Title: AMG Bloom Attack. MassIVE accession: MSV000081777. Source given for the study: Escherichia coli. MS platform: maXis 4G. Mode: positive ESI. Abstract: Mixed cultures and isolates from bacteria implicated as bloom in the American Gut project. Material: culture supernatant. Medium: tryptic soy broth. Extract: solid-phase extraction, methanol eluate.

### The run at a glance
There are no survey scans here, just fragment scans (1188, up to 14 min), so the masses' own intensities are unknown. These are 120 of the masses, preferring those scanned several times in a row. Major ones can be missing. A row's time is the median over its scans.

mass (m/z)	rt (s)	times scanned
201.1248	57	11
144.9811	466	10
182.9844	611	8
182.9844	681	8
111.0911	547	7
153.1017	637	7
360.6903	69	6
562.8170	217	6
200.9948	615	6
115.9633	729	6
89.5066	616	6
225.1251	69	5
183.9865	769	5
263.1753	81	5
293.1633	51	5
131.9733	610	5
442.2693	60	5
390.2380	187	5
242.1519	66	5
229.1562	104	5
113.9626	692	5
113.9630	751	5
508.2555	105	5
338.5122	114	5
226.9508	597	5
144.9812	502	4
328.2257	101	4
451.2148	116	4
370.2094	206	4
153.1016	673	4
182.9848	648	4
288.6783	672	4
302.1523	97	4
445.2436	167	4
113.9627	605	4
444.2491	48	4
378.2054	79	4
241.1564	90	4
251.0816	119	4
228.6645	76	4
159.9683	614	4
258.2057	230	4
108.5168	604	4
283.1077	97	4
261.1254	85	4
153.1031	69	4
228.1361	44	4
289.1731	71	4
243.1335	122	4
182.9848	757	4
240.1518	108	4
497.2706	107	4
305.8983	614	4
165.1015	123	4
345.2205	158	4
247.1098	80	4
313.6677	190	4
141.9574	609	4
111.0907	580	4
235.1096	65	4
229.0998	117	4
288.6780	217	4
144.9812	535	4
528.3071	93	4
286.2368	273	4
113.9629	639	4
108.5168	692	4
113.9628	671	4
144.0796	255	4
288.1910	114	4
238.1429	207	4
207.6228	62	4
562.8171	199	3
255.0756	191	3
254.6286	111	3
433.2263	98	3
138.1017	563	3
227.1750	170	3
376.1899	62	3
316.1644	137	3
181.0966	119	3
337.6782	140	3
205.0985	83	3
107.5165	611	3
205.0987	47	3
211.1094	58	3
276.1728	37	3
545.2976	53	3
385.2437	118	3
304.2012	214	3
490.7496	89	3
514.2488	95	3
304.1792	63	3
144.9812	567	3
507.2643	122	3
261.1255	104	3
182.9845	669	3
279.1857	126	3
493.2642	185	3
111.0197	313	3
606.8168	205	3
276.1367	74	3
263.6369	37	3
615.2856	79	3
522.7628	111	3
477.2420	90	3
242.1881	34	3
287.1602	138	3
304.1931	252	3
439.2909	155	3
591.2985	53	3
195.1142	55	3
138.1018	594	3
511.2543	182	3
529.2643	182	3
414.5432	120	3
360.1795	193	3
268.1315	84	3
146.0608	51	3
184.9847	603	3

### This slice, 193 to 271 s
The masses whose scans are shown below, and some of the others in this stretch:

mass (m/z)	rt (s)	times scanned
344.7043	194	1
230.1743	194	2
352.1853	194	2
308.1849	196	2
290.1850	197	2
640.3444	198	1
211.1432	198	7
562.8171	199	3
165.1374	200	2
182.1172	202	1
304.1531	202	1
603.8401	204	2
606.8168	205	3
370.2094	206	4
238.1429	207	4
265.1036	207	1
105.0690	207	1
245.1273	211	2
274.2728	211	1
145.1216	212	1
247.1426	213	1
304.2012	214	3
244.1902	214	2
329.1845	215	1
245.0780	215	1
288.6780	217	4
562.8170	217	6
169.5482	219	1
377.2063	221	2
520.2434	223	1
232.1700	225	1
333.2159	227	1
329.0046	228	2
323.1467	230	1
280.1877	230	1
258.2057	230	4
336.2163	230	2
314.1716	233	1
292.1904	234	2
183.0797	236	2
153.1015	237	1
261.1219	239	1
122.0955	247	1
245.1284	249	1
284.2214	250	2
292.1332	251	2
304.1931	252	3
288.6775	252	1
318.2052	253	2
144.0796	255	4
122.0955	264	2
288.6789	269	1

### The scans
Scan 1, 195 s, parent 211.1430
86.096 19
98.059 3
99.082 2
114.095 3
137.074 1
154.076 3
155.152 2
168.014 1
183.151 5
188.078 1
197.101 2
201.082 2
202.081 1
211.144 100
Tentative composition C11H19N2O2+.
Peak assignments: m/z 211.144 C11H19N2O2+ (precursor) | m/z 99.082 C6H11O+ | m/z 98.059 C5H8NO+ | m/z 86.096 C5H12N+
Structure candidates for C11H18N2O2 [M+H]+, most likely first: Cyclo(proline-leucine), CC(C)CC1NC(=O)C2CCCN2C1=O, p=6% | CCCCC1NC(=O)C2CCCN2C1=O, p=5% | other, p=89%

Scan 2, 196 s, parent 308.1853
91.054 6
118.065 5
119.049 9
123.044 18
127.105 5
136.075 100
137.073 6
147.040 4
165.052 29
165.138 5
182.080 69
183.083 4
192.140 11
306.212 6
[M+H]+ of C17H25NO4, probably Tyr-C8:0, CCCCCCCC(=O)NC(Cc1ccc(O)cc1)C(=O)O.
Peak assignments: m/z 182.080 C9H12NO3+ (piece *NC(Cc1ccc(O)cc1)C(=O)O) | m/z 136.075 C8H10NO+ tyrosine immonium | m/z 123.044 C7H7O2+ | m/z 119.049 C8H7O+ | m/z 118.065 C8H8N+ | m/z 91.054 C7H7+ benzyl/tropylium
Structure candidates for C17H25NO4 [M+H]+, most likely first: Tyr-C8:0, CCCCCCCC(=O)NC(Cc1ccc(O)cc1)C(=O)O, p=72% | other, p=28%

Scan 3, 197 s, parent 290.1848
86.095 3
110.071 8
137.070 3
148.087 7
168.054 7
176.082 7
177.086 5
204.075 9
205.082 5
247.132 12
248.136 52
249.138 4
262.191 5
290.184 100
Tentative composition C16H24N3O2+. A better scan would help confirm this.
Peak assignments: m/z 290.184 C16H24N3O2+ (precursor) | m/z 262.191 C15H24N3O+ loss of CO | m/z 248.136 C13H18N3O2+ loss of C3H6 | m/z 204.075 C10H10N3O2+ loss of C6H14 | m/z 176.082 C9H10N3O+ | m/z 148.087 C8H10N3+ | m/z 137.070 C7H9N2O+ | m/z 110.071 C5H8N3+ | m/z 86.095 C5H12N+

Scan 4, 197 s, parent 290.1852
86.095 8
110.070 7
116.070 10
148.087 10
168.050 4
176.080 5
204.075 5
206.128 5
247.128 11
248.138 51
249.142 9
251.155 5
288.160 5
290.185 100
The ion is C16H24N3O2+.
Peak assignments: m/z 290.185 C16H24N3O2+ (precursor) | m/z 248.138 C13H18N3O2+ loss of C3H6 | m/z 206.128 C11H16N3O+ loss of C5H8O | m/z 204.075 C10H10N3O2+ loss of C6H14 | m/z 176.080 C9H10N3O+ | m/z 148.087 C8H10N3+ | m/z 116.070 C5H10NO2+ | m/z 110.070 C5H8N3+ | m/z 86.095 C5H12N+

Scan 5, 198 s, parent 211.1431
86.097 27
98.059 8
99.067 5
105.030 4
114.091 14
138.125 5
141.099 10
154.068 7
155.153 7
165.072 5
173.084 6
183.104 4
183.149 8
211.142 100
[M+H]+ of C11H18N2O2; a weak lead is Cyclo(proline-leucine), CC(C)CC1NC(=O)C2CCCN2C1=O or something close to it.
Peak assignments: m/z 211.142 C11H19N2O2+ (precursor) | m/z 183.149 C10H19N2O+ loss of CO | m/z 155.153 C9H19N2+ loss of C2O2 | m/z 114.091 C6H12NO+ loss of C5H7NO | m/z 98.059 C5H8NO+ | m/z 86.097 C5H12N+
Structure candidates for C11H18N2O2 [M+H]+, most likely first: Cyclo(proline-leucine), CC(C)CC1NC(=O)C2CCCN2C1=O, p=43% | CCCCC1NC(=O)C2CCCN2C1=O, p=4% | other, p=53%

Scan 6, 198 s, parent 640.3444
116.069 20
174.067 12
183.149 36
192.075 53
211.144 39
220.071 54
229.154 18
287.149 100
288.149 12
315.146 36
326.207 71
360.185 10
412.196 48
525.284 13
Likely formula C32H45N7O7 ([M+H]+, ion C32H46N7O7+).
Peak assignments: m/z 360.185 C14H26N5O6+ | m/z 229.154 C11H21N2O3+ | m/z 220.071 C10H10N3O3+ | m/z 211.144 C11H19N2O2+ | m/z 192.075 C9H10N3O2+ | m/z 183.149 C10H19N2O+ | m/z 174.067 C9H8N3O+

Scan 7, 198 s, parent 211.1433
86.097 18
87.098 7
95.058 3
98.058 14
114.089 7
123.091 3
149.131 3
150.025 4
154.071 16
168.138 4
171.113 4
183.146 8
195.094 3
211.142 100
The ion is C11H19N2O2+. A better scan would help confirm this.

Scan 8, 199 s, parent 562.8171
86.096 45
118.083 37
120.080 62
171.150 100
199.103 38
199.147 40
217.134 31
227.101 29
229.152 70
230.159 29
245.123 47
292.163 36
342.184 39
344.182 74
Fragments with one fitting formula: 86.096 C5H12N+. No formula scored well. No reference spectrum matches.

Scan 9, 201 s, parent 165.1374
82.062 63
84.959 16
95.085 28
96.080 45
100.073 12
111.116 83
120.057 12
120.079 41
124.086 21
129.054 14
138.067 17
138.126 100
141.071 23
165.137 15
Tentative composition C10H17N2+. A better scan would help confirm this. Much of the strong signal is not assigned to this ion.

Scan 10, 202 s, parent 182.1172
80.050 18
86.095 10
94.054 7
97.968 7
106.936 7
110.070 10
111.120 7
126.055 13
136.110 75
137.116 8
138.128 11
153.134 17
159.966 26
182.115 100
Mass differences fit CO2 to 138.128, C4H8 to 126.055. Fragments with one fitting formula: 138.128 C9H16N+, 86.095 C5H12N+, 80.050 C5H6N+. No formula scored well. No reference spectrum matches.

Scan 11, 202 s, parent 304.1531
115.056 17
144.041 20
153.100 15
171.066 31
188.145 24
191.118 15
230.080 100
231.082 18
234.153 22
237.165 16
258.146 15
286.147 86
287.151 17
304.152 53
Tentative composition C17H22NO4+.

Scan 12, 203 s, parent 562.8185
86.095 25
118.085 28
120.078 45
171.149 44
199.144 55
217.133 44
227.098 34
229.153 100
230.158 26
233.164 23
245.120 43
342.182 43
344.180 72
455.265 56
Fragments with one fitting formula: 118.085 C5H12NO2+, 86.095 C5H12N+. No formula scored well. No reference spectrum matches.

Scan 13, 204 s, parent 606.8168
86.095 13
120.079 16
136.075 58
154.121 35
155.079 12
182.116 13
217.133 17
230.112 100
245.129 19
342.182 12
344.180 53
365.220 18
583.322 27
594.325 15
Fragments with one fitting formula: 86.095 C5H12N+. No formula scored well. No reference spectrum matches.

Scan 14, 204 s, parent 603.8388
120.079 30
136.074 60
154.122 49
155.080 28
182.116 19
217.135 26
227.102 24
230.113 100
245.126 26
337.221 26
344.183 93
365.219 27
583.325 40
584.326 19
No formula scored well. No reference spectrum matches.

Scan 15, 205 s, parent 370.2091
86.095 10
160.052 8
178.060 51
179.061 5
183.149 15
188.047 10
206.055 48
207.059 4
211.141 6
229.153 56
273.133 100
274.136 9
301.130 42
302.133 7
Fragments with one fitting formula: 86.095 C5H12N+. No formula scored well. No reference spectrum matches.

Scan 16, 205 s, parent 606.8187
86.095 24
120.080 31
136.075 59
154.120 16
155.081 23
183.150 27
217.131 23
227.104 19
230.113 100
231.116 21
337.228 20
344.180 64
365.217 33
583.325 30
Fragments with one fitting formula: 86.095 C5H12N+. No formula scored well. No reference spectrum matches.

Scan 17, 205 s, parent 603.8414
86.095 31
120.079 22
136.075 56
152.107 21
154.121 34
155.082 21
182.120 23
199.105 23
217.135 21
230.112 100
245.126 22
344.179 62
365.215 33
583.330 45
Fragments with one fitting formula: 86.095 C5H12N+. No formula scored well. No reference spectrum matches.

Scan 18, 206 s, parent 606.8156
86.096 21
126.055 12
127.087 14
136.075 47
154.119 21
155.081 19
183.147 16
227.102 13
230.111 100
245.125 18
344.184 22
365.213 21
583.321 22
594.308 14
Fragments with one fitting formula: 86.096 C5H12N+. No formula scored well. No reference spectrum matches.

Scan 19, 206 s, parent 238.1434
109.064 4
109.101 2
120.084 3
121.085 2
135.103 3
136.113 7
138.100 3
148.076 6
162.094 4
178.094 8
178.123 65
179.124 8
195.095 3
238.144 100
Likely formula C13H19NO3 ([M+H]+, ion C13H20NO3+).
Peak assignments: m/z 238.144 C13H20NO3+ (precursor) | m/z 178.123 C11H16NO+ loss of C2H4O2 | m/z 148.076 C9H10NO+ loss of C4H10O2 | m/z 136.113 C9H14N+ | m/z 109.064 C7H9O+

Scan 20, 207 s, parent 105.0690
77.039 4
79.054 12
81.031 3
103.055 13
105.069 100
The ion is C8H9+.

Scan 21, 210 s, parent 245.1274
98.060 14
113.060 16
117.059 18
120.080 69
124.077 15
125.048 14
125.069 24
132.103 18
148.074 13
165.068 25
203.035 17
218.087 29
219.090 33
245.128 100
Tentative composition C14H17N2O2+. A better scan would help confirm this.

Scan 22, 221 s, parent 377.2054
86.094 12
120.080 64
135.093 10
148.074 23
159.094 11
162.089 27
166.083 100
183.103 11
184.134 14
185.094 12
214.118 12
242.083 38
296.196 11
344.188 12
Tentative composition C20H29N2O5+. A better scan would help confirm this.
Peak assignments: m/z 185.094 C13H13O+ | m/z 184.134 C10H18NO2+ | m/z 148.074 C9H10NO+ | m/z 135.093 C8H11N2+ | m/z 120.080 C8H10N+

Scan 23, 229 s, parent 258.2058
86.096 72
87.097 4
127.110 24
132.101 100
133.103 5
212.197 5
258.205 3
Likely formula C14H27NO3 ([M+H]+, ion C14H28NO3+).
Peak assignments: m/z 258.205 C14H28NO3+ (precursor) | m/z 132.101 C6H14NO2+ | m/z 127.110 C8H15O+ | m/z 86.096 C5H12N+
Structure candidates for C14H27NO3 [M+H]+, most likely first: Leu-C8:0, CCCCCCCC(=O)NC(CC(C)C)C(=O)O, p=14% | 3-methyl-2-(octanoylamino)pentanoic acid, CCCCCCCC(=O)NC(C(=O)O)C(C)CC (in silico), p=6% | other, p=80%

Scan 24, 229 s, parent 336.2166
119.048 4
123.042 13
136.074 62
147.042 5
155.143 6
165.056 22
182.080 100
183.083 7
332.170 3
Formula C19H29NO4, ion [M+H]+. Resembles C10:0 N-Acyl Tyrosine (c1(O)ccc(CC(NC(=O)CCCCCCCCC)C(=O)O)cc1) but not peak for peak; possibly an isomer.
Peak assignments: m/z 182.080 C9H12NO3+ | m/z 165.056 C9H9O3+ | m/z 155.143 C10H19O+ | m/z 147.042 C9H7O2+ | m/z 136.074 C8H10NO+ | m/z 123.042 C7H7O2+ | m/z 119.048 C8H7O+

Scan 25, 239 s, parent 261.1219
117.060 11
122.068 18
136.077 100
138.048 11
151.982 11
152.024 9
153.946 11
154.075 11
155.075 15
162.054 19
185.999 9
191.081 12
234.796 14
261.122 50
[M+H]+ of C14H16N2O3; a weak lead is cyclo(tyrosyl-prolyl), O=C1NC(Cc2ccc(O)cc2)C(=O)N2CCCC12 or something close to it. A better scan would help confirm this.
Peak assignments: m/z 261.122 C14H17N2O3+ (precursor) | m/z 191.081 C10H11N2O2+ loss of C4H6O | m/z 162.054 C9H8NO2+ loss of C5H9NO | m/z 136.077 C8H10NO+
Structure candidates for C14H16N2O3 [M+H]+, most likely first: cyclo(tyrosyl-prolyl), O=C1NC(Cc2ccc(O)cc2)C(=O)N2CCCC12, p=35% | other, p=65%

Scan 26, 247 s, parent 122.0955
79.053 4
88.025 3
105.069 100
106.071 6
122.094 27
The ion is C8H12N+.
Peak assignments: m/z 105.069 C8H9+ loss of NH3

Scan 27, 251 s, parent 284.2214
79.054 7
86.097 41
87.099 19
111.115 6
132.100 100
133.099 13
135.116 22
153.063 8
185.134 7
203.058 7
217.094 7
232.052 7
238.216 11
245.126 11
Likely formula C16H29NO3 ([M+H]+, ion C16H30NO3+).
Peak assignments: m/z 238.216 C15H28NO+ loss of CH2O2 | m/z 185.134 C14H17+ | m/z 135.116 C10H15+ | m/z 132.100 C6H14NO2+ | m/z 111.115 C8H15+ | m/z 86.097 C5H12N+ | m/z 79.054 C6H7+

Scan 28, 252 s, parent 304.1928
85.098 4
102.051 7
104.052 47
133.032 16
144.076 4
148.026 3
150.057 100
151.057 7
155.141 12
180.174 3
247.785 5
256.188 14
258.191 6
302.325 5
Level 3: C15H29NO3S | [M+H]+ | CSCCC(NC(=O)CCCCCCCCC)C(=O)O or isomer.
Peak assignments: m/z 258.191 C14H28NOS+ loss of CH2O2 | m/z 256.188 C14H26NO3+ loss of CH4S | m/z 180.174 C12H22N+ | m/z 155.141 C10H19O+ | m/z 150.057 C5H12NO2S+ | m/z 133.032 C5H9O2S+ | m/z 104.052 C4H10NS+

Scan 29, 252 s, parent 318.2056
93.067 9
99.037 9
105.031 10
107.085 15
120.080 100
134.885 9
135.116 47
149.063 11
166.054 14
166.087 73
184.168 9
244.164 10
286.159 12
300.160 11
The ion is C19H28NO3+.
Peak assignments: m/z 184.168 C11H22NO+ | m/z 166.087 C9H12NO2+ | m/z 135.116 C10H15+ | m/z 120.080 C8H10N+ | m/z 107.085 C8H11+

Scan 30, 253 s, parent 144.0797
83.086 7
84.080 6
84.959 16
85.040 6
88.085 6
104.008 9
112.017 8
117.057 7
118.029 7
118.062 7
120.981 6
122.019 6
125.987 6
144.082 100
Tentative composition C10H10N+. A better scan would help confirm this.

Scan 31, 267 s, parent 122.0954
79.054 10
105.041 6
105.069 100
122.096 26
The ion is C8H12N+. Class: Benzene and substituted derivatives.
Peak assignments: m/z 122.096 C8H12N+ (precursor) | m/z 105.069 C8H9+ loss of NH3 | m/z 79.054 C6H7+ loss of C2H5N

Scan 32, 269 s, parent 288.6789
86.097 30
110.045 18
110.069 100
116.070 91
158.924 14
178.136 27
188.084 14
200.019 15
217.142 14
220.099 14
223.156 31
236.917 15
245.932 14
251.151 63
Fragments with one fitting formula: 86.097 C5H12N+. No formula scored well. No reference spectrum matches.

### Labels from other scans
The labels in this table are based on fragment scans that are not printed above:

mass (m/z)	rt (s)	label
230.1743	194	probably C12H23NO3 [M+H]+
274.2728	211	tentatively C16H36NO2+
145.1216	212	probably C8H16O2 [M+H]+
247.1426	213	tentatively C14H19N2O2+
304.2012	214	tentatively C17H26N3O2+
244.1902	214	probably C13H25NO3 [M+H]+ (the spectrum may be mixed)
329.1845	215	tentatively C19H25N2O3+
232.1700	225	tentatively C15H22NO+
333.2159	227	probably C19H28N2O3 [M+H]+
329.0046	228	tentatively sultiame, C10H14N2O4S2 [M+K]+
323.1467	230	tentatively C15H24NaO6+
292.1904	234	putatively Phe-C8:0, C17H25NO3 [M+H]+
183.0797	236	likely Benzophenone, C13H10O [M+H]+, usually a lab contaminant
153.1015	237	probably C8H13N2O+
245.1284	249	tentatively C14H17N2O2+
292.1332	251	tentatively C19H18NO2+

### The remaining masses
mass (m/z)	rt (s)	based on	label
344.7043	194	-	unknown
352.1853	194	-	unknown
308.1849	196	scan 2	likely Tyr-C8:0, C17H25NO4 [M+H]+
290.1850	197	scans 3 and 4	tentatively C16H24N3O2+
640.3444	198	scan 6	probably C32H45N7O7 [M+H]+
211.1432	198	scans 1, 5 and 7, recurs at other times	tentatively Cyclo(proline-leucine) or an isomer, C11H18N2O2 [M+H]+ (perhaps background, or a peak's tail)
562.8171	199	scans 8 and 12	unknown
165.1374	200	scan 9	tentatively C10H17N2+ (the spectrum may be mixed)
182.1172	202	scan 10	unknown
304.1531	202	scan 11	tentatively C17H22NO4+
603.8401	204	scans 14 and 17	unknown
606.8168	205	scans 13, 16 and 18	unknown
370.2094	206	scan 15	unknown
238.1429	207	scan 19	probably C13H19NO3 [M+H]+
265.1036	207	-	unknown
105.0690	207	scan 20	probably C8H9+
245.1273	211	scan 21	tentatively C14H17N2O2+
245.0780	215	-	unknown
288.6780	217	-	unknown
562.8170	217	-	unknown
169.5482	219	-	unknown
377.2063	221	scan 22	tentatively C20H29N2O5+
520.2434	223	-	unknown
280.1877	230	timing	probably [M+Na]+ of the molecule that gives 258.2057 (C14H27NO3)
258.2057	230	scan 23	probably C14H27NO3 [M+H]+
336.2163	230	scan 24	tentatively C10:0 N-Acyl Tyrosine or an isomer, C19H29NO4 [M+H]+
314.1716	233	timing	probably [M+Na]+ of the molecule that gives 292.1904 (putatively Phe-C8:0)
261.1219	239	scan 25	tentatively cyclo(tyrosyl-prolyl) or an isomer, C14H16N2O3 [M+H]+
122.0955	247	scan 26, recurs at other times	C8H12N+ (perhaps background, or a peak's tail)
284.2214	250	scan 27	probably C16H29NO3 [M+H]+
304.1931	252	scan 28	tentatively CCCCCCCCCC(=O)NC(CCSC)C(=O)O or an isomer, C15H29NO3S [M+H]+
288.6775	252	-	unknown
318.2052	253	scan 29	C19H28NO3+
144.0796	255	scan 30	tentatively C10H10N+
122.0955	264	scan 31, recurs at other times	C8H12N+ (perhaps background, or a peak's tail)
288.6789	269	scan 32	unknown

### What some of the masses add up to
- At 230 s, 2 masses probably come from one molecule, C14H27NO3: 258.2057 [M+H]+ and 280.1877 [M+Na]+.
- At 234 s, 2 masses probably come from one molecule, putatively Phe-C8:0 (C17H25NO3): 292.1904 [M+H]+ and 314.1716 [M+Na]+.